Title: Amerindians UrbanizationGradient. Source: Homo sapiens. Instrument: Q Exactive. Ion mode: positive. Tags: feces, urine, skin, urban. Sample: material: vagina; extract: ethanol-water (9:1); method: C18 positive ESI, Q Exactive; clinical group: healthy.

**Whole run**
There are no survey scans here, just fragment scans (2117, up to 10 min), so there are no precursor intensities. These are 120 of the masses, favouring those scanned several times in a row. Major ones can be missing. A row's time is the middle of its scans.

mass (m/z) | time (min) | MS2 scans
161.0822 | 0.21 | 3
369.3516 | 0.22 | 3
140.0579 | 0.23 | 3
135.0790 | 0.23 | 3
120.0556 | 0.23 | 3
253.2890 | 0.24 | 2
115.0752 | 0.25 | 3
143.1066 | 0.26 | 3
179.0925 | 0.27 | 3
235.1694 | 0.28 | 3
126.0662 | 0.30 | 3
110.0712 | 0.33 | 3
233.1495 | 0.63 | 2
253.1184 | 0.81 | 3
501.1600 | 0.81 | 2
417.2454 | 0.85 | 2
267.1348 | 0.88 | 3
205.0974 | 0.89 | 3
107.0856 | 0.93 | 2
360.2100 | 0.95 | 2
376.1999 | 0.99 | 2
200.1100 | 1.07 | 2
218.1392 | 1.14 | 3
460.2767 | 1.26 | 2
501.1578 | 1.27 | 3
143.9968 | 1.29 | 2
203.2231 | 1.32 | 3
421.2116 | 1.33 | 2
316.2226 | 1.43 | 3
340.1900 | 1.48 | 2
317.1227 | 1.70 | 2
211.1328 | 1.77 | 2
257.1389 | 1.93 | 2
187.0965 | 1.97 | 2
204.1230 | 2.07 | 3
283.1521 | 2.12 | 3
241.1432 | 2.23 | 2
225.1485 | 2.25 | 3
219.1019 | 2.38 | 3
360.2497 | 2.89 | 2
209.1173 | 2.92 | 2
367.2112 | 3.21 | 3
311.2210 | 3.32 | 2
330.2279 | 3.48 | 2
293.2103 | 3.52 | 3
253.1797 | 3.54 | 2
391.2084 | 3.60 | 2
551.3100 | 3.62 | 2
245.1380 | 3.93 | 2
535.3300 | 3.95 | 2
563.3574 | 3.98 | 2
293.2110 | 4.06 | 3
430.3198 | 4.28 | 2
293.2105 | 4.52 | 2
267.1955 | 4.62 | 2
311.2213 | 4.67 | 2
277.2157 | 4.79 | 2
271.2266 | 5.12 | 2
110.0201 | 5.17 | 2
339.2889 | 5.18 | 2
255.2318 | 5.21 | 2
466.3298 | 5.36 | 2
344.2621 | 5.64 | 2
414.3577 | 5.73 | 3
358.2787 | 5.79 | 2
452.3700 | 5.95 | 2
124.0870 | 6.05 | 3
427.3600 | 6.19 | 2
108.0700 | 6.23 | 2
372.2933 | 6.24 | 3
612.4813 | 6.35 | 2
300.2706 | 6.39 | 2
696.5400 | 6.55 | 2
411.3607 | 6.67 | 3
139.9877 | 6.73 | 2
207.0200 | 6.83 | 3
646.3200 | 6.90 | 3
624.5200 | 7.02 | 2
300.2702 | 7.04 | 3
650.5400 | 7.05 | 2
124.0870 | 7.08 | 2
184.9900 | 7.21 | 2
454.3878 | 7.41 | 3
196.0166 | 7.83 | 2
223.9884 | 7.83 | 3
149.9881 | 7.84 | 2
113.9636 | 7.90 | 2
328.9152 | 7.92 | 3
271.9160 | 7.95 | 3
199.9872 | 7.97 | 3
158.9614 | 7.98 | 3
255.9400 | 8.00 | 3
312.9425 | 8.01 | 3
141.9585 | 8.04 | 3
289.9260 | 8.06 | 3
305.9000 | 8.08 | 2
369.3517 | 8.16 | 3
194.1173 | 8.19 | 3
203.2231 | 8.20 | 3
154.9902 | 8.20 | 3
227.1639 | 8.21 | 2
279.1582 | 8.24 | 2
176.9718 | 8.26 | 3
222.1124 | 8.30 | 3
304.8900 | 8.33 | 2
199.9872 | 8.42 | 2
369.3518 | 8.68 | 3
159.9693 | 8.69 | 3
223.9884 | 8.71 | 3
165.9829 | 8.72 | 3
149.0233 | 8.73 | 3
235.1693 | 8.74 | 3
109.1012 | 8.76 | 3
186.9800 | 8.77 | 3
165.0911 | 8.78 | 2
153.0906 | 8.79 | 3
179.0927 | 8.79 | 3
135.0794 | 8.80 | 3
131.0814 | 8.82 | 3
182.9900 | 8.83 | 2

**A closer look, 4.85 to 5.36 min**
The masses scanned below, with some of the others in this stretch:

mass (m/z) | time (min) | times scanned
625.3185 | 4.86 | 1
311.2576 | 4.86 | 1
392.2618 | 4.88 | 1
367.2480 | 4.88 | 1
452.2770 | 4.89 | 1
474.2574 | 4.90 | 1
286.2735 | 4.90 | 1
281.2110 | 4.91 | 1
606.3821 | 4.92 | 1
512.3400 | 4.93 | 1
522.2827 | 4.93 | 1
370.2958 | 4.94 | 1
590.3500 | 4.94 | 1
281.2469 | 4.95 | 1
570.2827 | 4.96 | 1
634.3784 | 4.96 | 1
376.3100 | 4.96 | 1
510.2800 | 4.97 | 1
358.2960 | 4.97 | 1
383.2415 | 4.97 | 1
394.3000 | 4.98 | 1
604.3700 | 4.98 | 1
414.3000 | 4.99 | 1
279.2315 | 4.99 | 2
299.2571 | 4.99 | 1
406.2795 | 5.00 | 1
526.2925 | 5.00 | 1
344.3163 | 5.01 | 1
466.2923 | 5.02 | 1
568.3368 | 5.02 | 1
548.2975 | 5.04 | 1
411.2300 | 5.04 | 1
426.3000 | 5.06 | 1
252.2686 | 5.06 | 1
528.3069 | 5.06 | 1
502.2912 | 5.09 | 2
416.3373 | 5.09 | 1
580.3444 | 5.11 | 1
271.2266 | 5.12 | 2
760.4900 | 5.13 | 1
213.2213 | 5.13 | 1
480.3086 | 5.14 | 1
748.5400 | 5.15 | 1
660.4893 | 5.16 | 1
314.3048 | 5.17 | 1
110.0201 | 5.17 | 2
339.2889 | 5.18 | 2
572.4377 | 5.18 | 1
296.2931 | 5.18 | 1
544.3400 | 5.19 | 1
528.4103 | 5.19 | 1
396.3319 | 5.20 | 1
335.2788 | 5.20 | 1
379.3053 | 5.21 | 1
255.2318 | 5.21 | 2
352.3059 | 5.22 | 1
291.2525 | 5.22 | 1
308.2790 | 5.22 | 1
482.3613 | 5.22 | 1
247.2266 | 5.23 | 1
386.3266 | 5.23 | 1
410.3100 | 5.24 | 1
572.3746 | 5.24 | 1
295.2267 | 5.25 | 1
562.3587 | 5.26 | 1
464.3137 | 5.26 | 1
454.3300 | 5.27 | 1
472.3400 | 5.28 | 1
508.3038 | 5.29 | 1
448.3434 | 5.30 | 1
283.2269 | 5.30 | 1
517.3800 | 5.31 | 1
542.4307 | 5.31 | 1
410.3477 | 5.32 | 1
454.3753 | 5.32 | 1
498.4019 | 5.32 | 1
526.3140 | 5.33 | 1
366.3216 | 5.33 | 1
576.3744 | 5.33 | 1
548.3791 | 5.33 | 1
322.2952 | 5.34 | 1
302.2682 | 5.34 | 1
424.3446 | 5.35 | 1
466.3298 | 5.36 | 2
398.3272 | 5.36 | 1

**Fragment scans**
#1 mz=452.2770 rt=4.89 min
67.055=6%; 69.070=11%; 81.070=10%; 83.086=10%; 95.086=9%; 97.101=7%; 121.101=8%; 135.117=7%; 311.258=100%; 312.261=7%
[M+H]+ of LPE 16:1, C21H42NO7P (rule-based lipid annotation). Double-bond position and branching are not determined.
Fragment ions: m/z 311.258 C19H35O3+; m/z 135.117 C10H15+; m/z 97.101 C7H13+; m/z 95.086 C7H11+; m/z 83.086 C6H11+; m/z 81.070 C6H9+; m/z 69.070 C5H9+; m/z 67.055 C5H7+

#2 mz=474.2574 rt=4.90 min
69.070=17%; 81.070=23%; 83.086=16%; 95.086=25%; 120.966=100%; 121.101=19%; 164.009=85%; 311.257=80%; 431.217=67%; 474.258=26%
Elutes with scan 1, and together they fit one molecule, C21H42NO7P, as [M+H]+ there and [M+Na]+ here. So this ion is probably C21H42NNaO7P+.
Fragment ions: m/z 474.258 C21H42NNaO7P+ precursor; m/z 431.217 C19H37NaO7P+ (C2H5N lost); m/z 164.009 C2H8NNaO4P+; m/z 95.086 C7H11+; m/z 83.086 C6H11+; m/z 81.070 C6H9+; m/z 69.070 C5H9+

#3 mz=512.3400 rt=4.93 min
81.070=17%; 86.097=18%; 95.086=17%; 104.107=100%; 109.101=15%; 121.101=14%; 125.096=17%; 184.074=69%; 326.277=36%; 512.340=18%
By mass alone: 109.101 C8H13+, 104.107 C5H14NO+, 95.086 C7H11+, 86.097 C5H12N+, 81.070 C6H9+. Often a marker: 104.107 (choline); isomers are possible.

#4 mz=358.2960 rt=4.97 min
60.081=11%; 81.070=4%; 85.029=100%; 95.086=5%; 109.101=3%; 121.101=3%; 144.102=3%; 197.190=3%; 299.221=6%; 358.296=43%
[M+H]+ of CAR 13:0, C20H39NO4 (rule-based lipid annotation).
Fragment ions: m/z 358.296 C20H40NO4+ precursor; m/z 299.221 C17H31O4+ (C3H9N lost); m/z 95.086 C7H11+; m/z 85.029 C4H5O2+; m/z 81.070 C6H9+; m/z 60.081 C3H10N+

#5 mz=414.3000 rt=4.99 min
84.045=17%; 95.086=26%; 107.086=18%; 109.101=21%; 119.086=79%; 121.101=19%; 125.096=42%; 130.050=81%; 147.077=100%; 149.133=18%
Best ion formula, uncertain: C26H40NO3+. (p = 0.77). Likely class: Steroids and steroid derivatives. A better scan would help confirm this.
Fragment ions: m/z 149.133 C11H17+; m/z 130.050 C5H8NO3+; m/z 125.096 C8H13O+; m/z 119.086 C9H11+; m/z 109.101 C8H13+; m/z 107.086 C8H11+; m/z 95.086 C7H11+; m/z 84.045 C4H6NO+

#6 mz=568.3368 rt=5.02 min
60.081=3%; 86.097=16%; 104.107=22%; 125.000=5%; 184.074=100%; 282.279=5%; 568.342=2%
[M+H]+ of LPC 22:6, C30H50NO7P (rule-based lipid annotation).
Fragment ions: m/z 568.342 C30H51NO7P+ precursor; m/z 282.279 C18H36NO+; m/z 184.074 C5H15NO4P+; m/z 125.000 C2H6O4P+; m/z 104.107 C5H14NO+; m/z 86.097 C5H12N+

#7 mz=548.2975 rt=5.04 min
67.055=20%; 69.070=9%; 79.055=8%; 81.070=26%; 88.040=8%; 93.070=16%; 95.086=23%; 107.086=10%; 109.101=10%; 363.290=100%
Ion formula C26H47NO9P+; adduct and structure open. (p = 0.93). Likely class: Glycerophospholipids.
Fragment ions: m/z 363.290 C23H39O3+; m/z 109.101 C8H13+; m/z 107.086 C8H11+; m/z 95.086 C7H11+; m/z 93.070 C7H9+; m/z 88.040 C3H6NO2+; m/z 81.070 C6H9+; m/z 79.055 C6H7+; m/z 69.070 C5H9+; m/z 67.055 C5H7+

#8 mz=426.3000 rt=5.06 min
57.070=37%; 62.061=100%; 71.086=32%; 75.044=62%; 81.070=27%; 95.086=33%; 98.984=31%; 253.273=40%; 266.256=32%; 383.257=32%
By mass alone: 95.086 C7H11+, 81.070 C6H9+, 75.044 C3H7O2+, 71.086 C5H11+, 62.061 C2H8NO+, 57.070 C4H9+.

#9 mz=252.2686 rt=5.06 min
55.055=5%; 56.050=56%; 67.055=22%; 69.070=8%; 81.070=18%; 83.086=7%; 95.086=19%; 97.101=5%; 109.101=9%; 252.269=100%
Ion formula C17H34N+; adduct and structure open. (p = 0.99).
Fragment ions: m/z 252.269 C17H34N+ precursor; m/z 109.101 C8H13+; m/z 97.101 C7H13+; m/z 95.086 C7H11+; m/z 83.086 C6H11+; m/z 81.070 C6H9+; m/z 69.070 C5H9+; m/z 67.055 C5H7+; m/z 56.050 C3H6N+; m/z 55.055 C4H7+

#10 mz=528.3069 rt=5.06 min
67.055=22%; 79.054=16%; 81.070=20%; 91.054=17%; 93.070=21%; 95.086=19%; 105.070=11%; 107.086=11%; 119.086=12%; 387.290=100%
lysophosphatidylethanolamine; LPE 22:5; C27H46NO7P; [M+H]+. Double-bond position and branching are not determined.
Fragment ions: m/z 387.290 C25H39O3+; m/z 119.086 C9H11+; m/z 107.086 C8H11+; m/z 105.070 C8H9+; m/z 95.086 C7H11+; m/z 93.070 C7H9+; m/z 91.054 C7H7+; m/z 81.070 C6H9+; m/z 79.054 C6H7+; m/z 67.055 C5H7+

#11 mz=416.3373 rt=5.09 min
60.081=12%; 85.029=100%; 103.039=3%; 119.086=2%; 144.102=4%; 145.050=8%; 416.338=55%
[M+H]+ of CAR 16:0;O, C23H45NO5 (rule-based lipid annotation).
Fragment ions: m/z 416.338 C23H46NO5+ precursor; m/z 145.050 C6H9O4+; m/z 85.029 C4H5O2+; m/z 60.081 C3H10N+

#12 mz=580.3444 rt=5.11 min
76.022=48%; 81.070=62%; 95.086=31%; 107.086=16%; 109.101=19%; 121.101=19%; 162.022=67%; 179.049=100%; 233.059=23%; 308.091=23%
Likely formula C30H49N3O6S ([M+H]+, ion C30H50N3O6S+). (p = 0.89). Likely class: Carboxylic acids and derivatives.
Structure candidates for C30H49N3O6S [M+H]+, most likely first: CC(C)=CCCC(C)=CCCC(C)=CCCC(C)=CCSCC(NC(=O)CCC(N)C(=O)O)C(=O)NCC(=O)O (47%); CC(C)=CCCC(C)=CCCC(C)=CCCC(C)=CCNC(CCC(=O)NC(CS)C(=O)NCC(=O)O)C(=O)O (14%); not listed (39%)
Fragment ions: m/z 162.022 C5H8NO3S+; m/z 109.101 C8H13+; m/z 107.086 C8H11+; m/z 95.086 C7H11+; m/z 81.070 C6H9+; m/z 76.022 C2H6NS+

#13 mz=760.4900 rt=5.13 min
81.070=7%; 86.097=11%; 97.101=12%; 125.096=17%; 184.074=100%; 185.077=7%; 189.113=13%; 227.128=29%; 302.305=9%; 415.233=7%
Formula only (level 4): ion C43H71NO8P+; adduct uncertain.
Fragment ions: m/z 302.305 C18H40NO2+; m/z 227.128 C12H19O4+; m/z 189.113 C9H17O4+; m/z 184.074 C5H15NO4P+; m/z 125.096 C8H13O+; m/z 97.101 C7H13+; m/z 86.097 C5H12N+; m/z 81.070 C6H9+

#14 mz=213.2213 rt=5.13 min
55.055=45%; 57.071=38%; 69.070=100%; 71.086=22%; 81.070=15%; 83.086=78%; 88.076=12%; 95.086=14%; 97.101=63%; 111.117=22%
Likely formula C14H28O ([M+H]+, ion C14H29O+). (p = 0.88). Likely class: Fatty Acyls.
Fragment ions: m/z 111.117 C8H15+; m/z 97.101 C7H13+; m/z 95.086 C7H11+; m/z 83.086 C6H11+; m/z 81.070 C6H9+; m/z 71.086 C5H11+; m/z 69.070 C5H9+; m/z 57.071 C4H9+; m/z 55.055 C4H7+

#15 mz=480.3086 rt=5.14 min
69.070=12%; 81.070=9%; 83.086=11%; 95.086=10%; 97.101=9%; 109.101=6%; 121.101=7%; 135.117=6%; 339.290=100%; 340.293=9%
Level 3: LPE 18:1 | C23H46NO7P | [M+H]+.
Fragment ions: m/z 339.290 C21H39O3+; m/z 135.117 C10H15+; m/z 109.101 C8H13+; m/z 97.101 C7H13+; m/z 95.086 C7H11+; m/z 83.086 C6H11+; m/z 81.070 C6H9+; m/z 69.070 C5H9+

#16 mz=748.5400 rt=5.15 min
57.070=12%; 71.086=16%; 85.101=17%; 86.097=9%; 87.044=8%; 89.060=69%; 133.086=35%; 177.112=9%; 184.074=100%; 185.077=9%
By mass alone: 89.060 C4H9O2+, 87.044 C4H7O2+, 86.097 C5H12N+, 85.101 C6H13+, 71.086 C5H11+, 57.070 C4H9+. Often a marker: 89.060 (polyethylene glycol unit); isomers are possible.

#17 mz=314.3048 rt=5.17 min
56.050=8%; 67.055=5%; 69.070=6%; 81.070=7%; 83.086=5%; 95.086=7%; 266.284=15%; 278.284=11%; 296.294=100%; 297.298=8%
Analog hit: SPB 17:1;O2 | [M+H]+ | delta +28.0313 | +C2H4. Formula C19H39NO2, [M+H]+. Probably C2H4 more (chain two carbons longer, or two methyls); the site is not known. The formula is firmer than the structure.
Fragment ions: m/z 296.294 C19H38NO+ (H2O lost); m/z 278.284 C19H36N+ (2 H2O lost); m/z 266.284 C18H36N+ (CH4O2 lost); m/z 95.086 C7H11+; m/z 83.086 C6H11+; m/z 81.070 C6H9+; m/z 69.070 C5H9+; m/z 67.055 C5H7+; m/z 56.050 C3H6N+

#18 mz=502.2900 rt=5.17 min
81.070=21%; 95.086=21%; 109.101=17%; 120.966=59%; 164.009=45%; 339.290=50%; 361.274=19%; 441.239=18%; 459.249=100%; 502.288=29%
Comes out with scan 15, and together they fit one molecule, C23H46NO7P, as [M+H]+ there and [M+Na]+ here. So this ion is probably C23H46NNaO7P+.
Fragment ions: m/z 502.288 C23H46NNaO7P+ precursor; m/z 459.249 C21H41NaO7P+ (C2H5N lost); m/z 441.239 C21H39NaO6P+ (C2H7NO lost); m/z 339.290 C21H39O3+; m/z 164.009 C2H8NNaO4P+; m/z 109.101 C8H13+; m/z 95.086 C7H11+; m/z 81.070 C6H9+

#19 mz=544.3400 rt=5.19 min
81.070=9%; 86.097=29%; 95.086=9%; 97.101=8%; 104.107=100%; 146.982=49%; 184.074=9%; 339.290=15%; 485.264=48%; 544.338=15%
C26H52NO7P, [M+Na]+: LPC 18:1 or an isomer (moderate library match). Compound class: lysophosphatidylcholine.
Fragment ions: m/z 544.338 C26H52NNaO7P+ precursor; m/z 485.264 C23H43NaO7P+ (C3H9N lost); m/z 339.290 C21H39O3+; m/z 146.982 C2H5NaO4P+; m/z 104.107 C5H14NO+; m/z 97.101 C7H13+; m/z 95.086 C7H11+; m/z 86.097 C5H12N+; m/z 81.070 C6H9+

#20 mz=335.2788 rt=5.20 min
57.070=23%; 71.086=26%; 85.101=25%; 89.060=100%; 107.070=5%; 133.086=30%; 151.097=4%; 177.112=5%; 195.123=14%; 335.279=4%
Ion formula C18H39O5+; adduct and structure open. (p = 1.00). Likely class: Organooxygen compounds.
Fragment ions: m/z 335.279 C18H39O5+ precursor; m/z 195.123 C8H19O5+; m/z 107.070 C4H11O3+; m/z 85.101 C6H13+; m/z 71.086 C5H11+; m/z 57.070 C4H9+

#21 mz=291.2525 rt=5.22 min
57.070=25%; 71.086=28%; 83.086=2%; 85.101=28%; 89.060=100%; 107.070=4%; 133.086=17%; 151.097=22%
Ion formula C16H35O4+; adduct and structure open. (p = 1.00).
Fragment ions: m/z 151.097 C6H15O4+; m/z 107.070 C4H11O3+; m/z 85.101 C6H13+; m/z 71.086 C5H11+; m/z 57.070 C4H9+

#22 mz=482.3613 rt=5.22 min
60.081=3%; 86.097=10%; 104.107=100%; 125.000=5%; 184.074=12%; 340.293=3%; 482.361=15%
Lipid LPC O-16:0 (C24H52NO6P, [M+H]+), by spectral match. Branching and the place of the chain on the backbone are not determined. (ether lysophosphatidylcholine).
Fragment ions: m/z 482.361 C24H53NO6P+ precursor; m/z 184.074 C5H15NO4P+; m/z 125.000 C2H6O4P+; m/z 104.107 C5H14NO+; m/z 86.097 C5H12N+; m/z 60.081 C3H10N+

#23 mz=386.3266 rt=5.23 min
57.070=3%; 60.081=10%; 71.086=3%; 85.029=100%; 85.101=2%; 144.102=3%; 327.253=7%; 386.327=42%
CAR 15:0, C22H43NO4, [M+H]+; acylcarnitine by its class-specific fragments.
Fragment ions: m/z 386.327 C22H44NO4+ precursor; m/z 327.253 C19H35O4+ (C3H9N lost); m/z 85.029 C4H5O2+; m/z 60.081 C3H10N+

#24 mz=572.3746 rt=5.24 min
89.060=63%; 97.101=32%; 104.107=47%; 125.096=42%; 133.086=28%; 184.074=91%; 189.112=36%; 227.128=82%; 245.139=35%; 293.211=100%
Best ion formula, uncertain: C30H55NO7P+. A better scan would help confirm this. (p = 0.51).
Fragment ions: m/z 293.211 C18H29O3+; m/z 227.128 C12H19O4+; m/z 189.112 C9H17O4+; m/z 184.074 C5H15NO4P+; m/z 125.096 C8H13O+; m/z 104.107 C5H14NO+; m/z 97.101 C7H13+

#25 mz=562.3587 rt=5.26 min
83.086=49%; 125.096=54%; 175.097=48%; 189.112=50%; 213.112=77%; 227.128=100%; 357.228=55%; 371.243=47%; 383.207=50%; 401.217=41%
Best ion formula, uncertain: C28H52NO10+.
Fragment ions: m/z 401.217 C20H33O8+; m/z 371.243 C20H35O6+; m/z 357.228 C19H33O6+; m/z 227.128 C12H19O4+; m/z 213.112 C11H17O4+; m/z 189.112 C9H17O4+; m/z 175.097 C8H15O4+; m/z 125.096 C8H13O+; m/z 83.086 C6H11+

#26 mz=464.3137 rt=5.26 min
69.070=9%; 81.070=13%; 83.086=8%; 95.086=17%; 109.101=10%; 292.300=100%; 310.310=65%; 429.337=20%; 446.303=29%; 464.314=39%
Level 3: C23H46NO6P | [M+H]+ | LPE O-18:2 or isomer. Double-bond position and branching are not determined.
Fragment ions: m/z 464.314 C23H47NO6P+ precursor; m/z 310.310 C20H40NO+; m/z 292.300 C20H38N+; m/z 109.101 C8H13+; m/z 95.086 C7H11+; m/z 83.086 C6H11+; m/z 81.070 C6H9+

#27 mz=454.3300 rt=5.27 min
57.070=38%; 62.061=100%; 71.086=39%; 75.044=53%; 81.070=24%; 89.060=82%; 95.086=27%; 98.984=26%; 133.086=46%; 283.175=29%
By mass alone: 95.086 C7H11+, 89.060 C4H9O2+, 81.070 C6H9+, 75.044 C3H7O2+, 71.086 C5H11+, 62.061 C2H8NO+, 57.070 C4H9+. Often a marker: 89.060 (polyethylene glycol unit); isomers are possible. Candidate ion formulas, none certain: C22H49NO6P+ 0.45.

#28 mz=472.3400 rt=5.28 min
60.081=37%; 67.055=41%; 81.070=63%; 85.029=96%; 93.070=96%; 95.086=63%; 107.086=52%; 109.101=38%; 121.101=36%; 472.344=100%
Ion formula C29H46NO4+; adduct and structure open. (p = 1.00). Likely class: Fatty Acyls.
Fragment ions: m/z 472.344 C29H46NO4+ precursor; m/z 109.101 C8H13+; m/z 107.086 C8H11+; m/z 95.086 C7H11+; m/z 93.070 C7H9+; m/z 85.029 C4H5O2+; m/z 81.070 C6H9+; m/z 67.055 C5H7+; m/z 60.081 C3H10N+

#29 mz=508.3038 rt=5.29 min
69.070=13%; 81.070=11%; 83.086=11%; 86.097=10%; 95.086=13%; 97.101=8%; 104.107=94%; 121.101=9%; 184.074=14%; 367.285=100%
Ion formula C24H47NO8P+; adduct and structure open. (p = 0.98).
Fragment ions: m/z 367.285 C22H39O4+; m/z 184.074 C5H15NO4P+; m/z 104.107 C5H14NO+; m/z 97.101 C7H13+; m/z 95.086 C7H11+; m/z 86.097 C5H12N+; m/z 83.086 C6H11+; m/z 81.070 C6H9+; m/z 69.070 C5H9+

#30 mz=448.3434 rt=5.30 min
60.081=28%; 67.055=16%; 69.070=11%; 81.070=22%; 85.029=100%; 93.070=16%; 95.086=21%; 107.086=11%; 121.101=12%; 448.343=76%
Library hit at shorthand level: CAR 20:4 | C27H45NO4 | [M+H]+.
Fragment ions: m/z 448.343 C27H46NO4+ precursor; m/z 107.086 C8H11+; m/z 95.086 C7H11+; m/z 93.070 C7H9+; m/z 85.029 C4H5O2+; m/z 81.070 C6H9+; m/z 69.070 C5H9+; m/z 67.055 C5H7+; m/z 60.081 C3H10N+

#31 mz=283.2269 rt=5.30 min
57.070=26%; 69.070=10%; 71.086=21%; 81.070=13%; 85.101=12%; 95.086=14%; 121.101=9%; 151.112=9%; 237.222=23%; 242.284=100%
Ion formula C17H31O3+; adduct and structure open. (p = 0.98).
Fragment ions: m/z 237.222 C16H29O+ (CH2O2 lost); m/z 151.112 C10H15O+; m/z 95.086 C7H11+; m/z 85.101 C6H13+; m/z 81.070 C6H9+; m/z 71.086 C5H11+; m/z 69.070 C5H9+; m/z 57.070 C4H9+

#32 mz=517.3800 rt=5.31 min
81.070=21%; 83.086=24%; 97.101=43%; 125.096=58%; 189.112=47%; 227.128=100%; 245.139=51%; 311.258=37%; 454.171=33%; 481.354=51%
By mass alone: 97.101 C7H13+, 83.086 C6H11+, 81.070 C6H9+.

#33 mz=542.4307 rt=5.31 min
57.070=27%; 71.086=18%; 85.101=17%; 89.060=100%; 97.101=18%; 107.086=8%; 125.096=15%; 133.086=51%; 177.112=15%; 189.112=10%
[M+NH4]+ of C27H56O9; a weak lead is CCCCCCCCCCCOCCOCCOCCOCCOCCOCCOCCOCCO or something close to it. (p = 0.52). Likely class: Organooxygen compounds.
Structure candidates for C27H56O9 [M+NH4]+, most likely first: CCCCCCCCCCCOCCOCCOCCOCCOCCOCCOCCOCCO (42%); not listed (58%)
Fragment ions: m/z 189.112 C9H17O4+; m/z 177.112 C8H17O4+; m/z 125.096 C8H13O+; m/z 107.086 C8H11+; m/z 97.101 C7H13+; m/z 89.060 C4H9O2+; m/z 85.101 C6H13+; m/z 71.086 C5H11+; m/z 57.070 C4H9+

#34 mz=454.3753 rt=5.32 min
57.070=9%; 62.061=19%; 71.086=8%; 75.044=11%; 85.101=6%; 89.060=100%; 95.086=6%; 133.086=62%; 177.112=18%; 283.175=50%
[M+NH4]+ of C23H48O7; a weak lead is CCCCCCCCCCCOCCOCCOCCOCCOCCOCCO or something close to it. (p = 0.62).
Fragment ions: m/z 283.175 C12H27O7+; m/z 177.112 C8H17O4+; m/z 95.086 C7H11+; m/z 89.060 C4H9O2+; m/z 85.101 C6H13+; m/z 75.044 C3H7O2+; m/z 71.086 C5H11+; m/z 57.070 C4H9+

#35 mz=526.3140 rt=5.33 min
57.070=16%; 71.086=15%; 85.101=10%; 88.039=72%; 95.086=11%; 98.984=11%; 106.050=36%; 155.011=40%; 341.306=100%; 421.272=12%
A weak lead: LPS 18:0, C24H48NO9P, [M+H]+. (p = 0.70).
Fragment ions: m/z 421.272 C21H42O6P+; m/z 341.306 C21H41O3+; m/z 155.011 C3H8O5P+; m/z 106.050 C3H8NO3+; m/z 98.984 H4O4P+; m/z 95.086 C7H11+; m/z 88.039 C3H6NO2+; m/z 85.101 C6H13+; m/z 71.086 C5H11+; m/z 57.070 C4H9+

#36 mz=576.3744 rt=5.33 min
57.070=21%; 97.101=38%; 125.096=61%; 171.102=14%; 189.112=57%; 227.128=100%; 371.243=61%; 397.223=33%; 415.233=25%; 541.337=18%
Best ion formula, uncertain: C29H54NO10+.
Fragment ions: m/z 541.337 C29H49O9+ (H2O + NH3 lost); m/z 415.233 C21H35O8+; m/z 371.243 C20H35O6+; m/z 227.128 C12H19O4+; m/z 189.112 C9H17O4+; m/z 171.102 C9H15O3+; m/z 125.096 C8H13O+; m/z 97.101 C7H13+; m/z 57.070 C4H9+

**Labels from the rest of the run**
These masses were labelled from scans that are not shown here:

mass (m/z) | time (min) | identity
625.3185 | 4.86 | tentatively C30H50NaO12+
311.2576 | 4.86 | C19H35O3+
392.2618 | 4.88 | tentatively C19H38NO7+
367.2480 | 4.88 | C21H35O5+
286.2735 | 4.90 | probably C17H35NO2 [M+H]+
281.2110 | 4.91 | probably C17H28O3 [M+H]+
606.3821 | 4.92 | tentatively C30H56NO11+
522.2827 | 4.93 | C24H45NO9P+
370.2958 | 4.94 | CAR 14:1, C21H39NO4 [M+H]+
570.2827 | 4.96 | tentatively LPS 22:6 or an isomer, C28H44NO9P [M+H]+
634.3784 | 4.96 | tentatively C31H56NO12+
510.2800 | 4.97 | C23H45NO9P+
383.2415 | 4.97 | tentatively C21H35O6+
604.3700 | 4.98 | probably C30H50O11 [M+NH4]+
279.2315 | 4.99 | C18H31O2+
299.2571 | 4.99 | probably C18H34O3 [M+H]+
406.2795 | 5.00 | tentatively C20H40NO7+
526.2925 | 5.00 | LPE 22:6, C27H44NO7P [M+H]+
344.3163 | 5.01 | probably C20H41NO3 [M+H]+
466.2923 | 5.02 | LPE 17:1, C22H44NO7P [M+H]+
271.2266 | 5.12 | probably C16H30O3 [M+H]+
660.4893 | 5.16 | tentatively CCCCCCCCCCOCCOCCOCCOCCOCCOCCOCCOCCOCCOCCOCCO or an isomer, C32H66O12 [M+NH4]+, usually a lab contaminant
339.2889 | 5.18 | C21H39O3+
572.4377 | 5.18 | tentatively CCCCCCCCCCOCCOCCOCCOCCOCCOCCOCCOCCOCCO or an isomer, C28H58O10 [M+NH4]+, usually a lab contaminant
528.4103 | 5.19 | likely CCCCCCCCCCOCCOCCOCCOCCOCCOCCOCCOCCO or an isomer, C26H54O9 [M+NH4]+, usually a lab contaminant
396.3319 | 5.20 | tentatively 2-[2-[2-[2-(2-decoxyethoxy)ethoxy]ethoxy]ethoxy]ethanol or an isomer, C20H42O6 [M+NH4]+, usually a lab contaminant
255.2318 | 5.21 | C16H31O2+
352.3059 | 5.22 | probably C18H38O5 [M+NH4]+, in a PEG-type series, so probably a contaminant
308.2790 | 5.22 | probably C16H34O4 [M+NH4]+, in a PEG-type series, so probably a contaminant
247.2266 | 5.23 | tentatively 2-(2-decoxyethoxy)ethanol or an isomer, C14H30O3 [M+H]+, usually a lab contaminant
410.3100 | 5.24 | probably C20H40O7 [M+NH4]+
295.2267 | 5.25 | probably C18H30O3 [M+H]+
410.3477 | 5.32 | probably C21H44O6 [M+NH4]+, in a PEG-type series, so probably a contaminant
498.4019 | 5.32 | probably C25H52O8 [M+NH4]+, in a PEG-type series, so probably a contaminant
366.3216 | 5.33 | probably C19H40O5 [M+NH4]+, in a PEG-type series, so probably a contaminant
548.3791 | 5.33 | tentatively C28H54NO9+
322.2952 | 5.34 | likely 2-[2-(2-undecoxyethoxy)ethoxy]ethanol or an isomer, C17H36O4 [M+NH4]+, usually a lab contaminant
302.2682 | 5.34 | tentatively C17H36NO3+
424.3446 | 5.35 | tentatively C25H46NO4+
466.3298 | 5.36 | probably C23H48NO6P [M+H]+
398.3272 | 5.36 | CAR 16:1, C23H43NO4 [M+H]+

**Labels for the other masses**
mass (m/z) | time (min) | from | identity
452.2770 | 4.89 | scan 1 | LPE 16:1, C21H42NO7P [M+H]+
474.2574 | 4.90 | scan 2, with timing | probably [M+Na]+ of the molecule that gives 452.2770 (LPE 16:1)
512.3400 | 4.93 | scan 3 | not assigned
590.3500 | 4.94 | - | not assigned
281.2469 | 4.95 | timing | probably [M+H-H2O]+ of the molecule that gives 299.2571 (C18H34O3)
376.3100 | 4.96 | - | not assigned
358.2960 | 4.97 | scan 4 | CAR 13:0, C20H39NO4 [M+H]+
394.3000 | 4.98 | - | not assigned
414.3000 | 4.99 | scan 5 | tentatively C26H40NO3+
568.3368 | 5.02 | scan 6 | LPC 22:6, C30H50NO7P [M+H]+
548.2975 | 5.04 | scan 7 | C26H47NO9P+
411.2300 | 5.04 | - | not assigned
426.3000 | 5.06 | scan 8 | not assigned
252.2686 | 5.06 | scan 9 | C17H34N+
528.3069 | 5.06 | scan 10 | LPE 22:5, C27H46NO7P [M+H]+
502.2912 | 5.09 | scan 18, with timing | probably [M+Na]+ of the molecule that gives 480.3086 (LPE 18:1)
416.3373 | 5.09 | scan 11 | CAR 16:0;O, C23H45NO5 [M+H]+
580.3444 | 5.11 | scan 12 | probably C30H49N3O6S [M+H]+
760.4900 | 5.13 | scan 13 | C43H71NO8P+
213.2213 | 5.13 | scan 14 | probably C14H28O [M+H]+
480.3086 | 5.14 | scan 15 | LPE 18:1, C23H46NO7P [M+H]+
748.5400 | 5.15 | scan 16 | not assigned
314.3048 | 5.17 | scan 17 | probably C19H39NO2 [M+H]+
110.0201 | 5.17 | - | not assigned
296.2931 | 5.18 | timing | probably [M+H-H2O]+ of the molecule that gives 314.3048 (C19H39NO2)
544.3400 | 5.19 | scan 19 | tentatively LPC 18:1 or an isomer, C26H52NO7P [M+Na]+
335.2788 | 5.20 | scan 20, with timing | probably [M+H]+ of the molecule that gives 352.3059 (C18H38O5), in a PEG-type series, so probably a contaminant
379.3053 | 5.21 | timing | probably [M+H]+ of the molecule that gives 396.3319 (C20H42O6), usually a lab contaminant
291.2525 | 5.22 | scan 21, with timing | probably [M+H]+ of the molecule that gives 308.2790 (C16H34O4), in a PEG-type series, so probably a contaminant
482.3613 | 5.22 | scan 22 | putatively LPC O-16:0, C24H52NO6P [M+H]+
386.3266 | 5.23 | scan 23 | CAR 15:0, C22H43NO4 [M+H]+
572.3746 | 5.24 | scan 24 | tentatively C30H55NO7P+
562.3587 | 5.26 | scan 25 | tentatively C28H52NO10+
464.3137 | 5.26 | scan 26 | tentatively LPE O-18:2 or an isomer, C23H46NO6P [M+H]+
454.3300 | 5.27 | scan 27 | not assigned
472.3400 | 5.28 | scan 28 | C29H46NO4+
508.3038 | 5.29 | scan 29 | C24H47NO8P+
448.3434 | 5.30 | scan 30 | putatively CAR 20:4, C27H45NO4 [M+H]+
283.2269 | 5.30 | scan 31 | C17H31O3+
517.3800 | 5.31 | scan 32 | not assigned
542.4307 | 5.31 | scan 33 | tentatively CCCCCCCCCCCOCCOCCOCCOCCOCCOCCOCCOCCO or an isomer, C27H56O9 [M+NH4]+, usually a lab contaminant
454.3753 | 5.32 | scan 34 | tentatively CCCCCCCCCCCOCCOCCOCCOCCOCCOCCO or an isomer, C23H48O7 [M+NH4]+, usually a lab contaminant
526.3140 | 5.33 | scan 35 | tentatively LPS 18:0, C24H48NO9P [M+H]+
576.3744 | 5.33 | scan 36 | tentatively C29H54NO10+

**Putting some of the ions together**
- At 4.89 min, 2 masses probably come from one molecule, LPE 16:1 (C21H42NO7P): 452.2770 [M+H]+ and 474.2574 [M+Na]+.
- At 4.99 min, 2 masses probably come from one molecule, C18H34O3: 299.2571 [M+H]+ and 281.2469 [M+H-H2O]+.
- At 5.14 min, 2 masses probably come from one molecule, LPE 18:1 (C23H46NO7P): 480.3086 [M+H]+ and 502.2912 [M+Na]+.
- At 5.17 min, 2 masses probably come from one molecule, C19H39NO2: 314.3048 [M+H]+ and 296.2931 [M+H-H2O]+.
- At 5.20 min, 2 masses probably come from one molecule, tentatively 2-[2-[2-[2-(2-decoxyethoxy)ethoxy]ethoxy]ethoxy]ethanol or an isomer (C20H42O6), usually a lab contaminant: 396.3319 [M+NH4]+ and 379.3053 [M+H]+.
- At 5.22 min, 2 masses probably come from one molecule, C18H38O5, in a PEG-type series, so probably a contaminant: 352.3059 [M+NH4]+ and 335.2788 [M+H]+.
- At 5.22 min, 2 masses probably come from one molecule, C16H34O4, in a PEG-type series, so probably a contaminant: 308.2790 [M+NH4]+ and 291.2525 [M+H]+.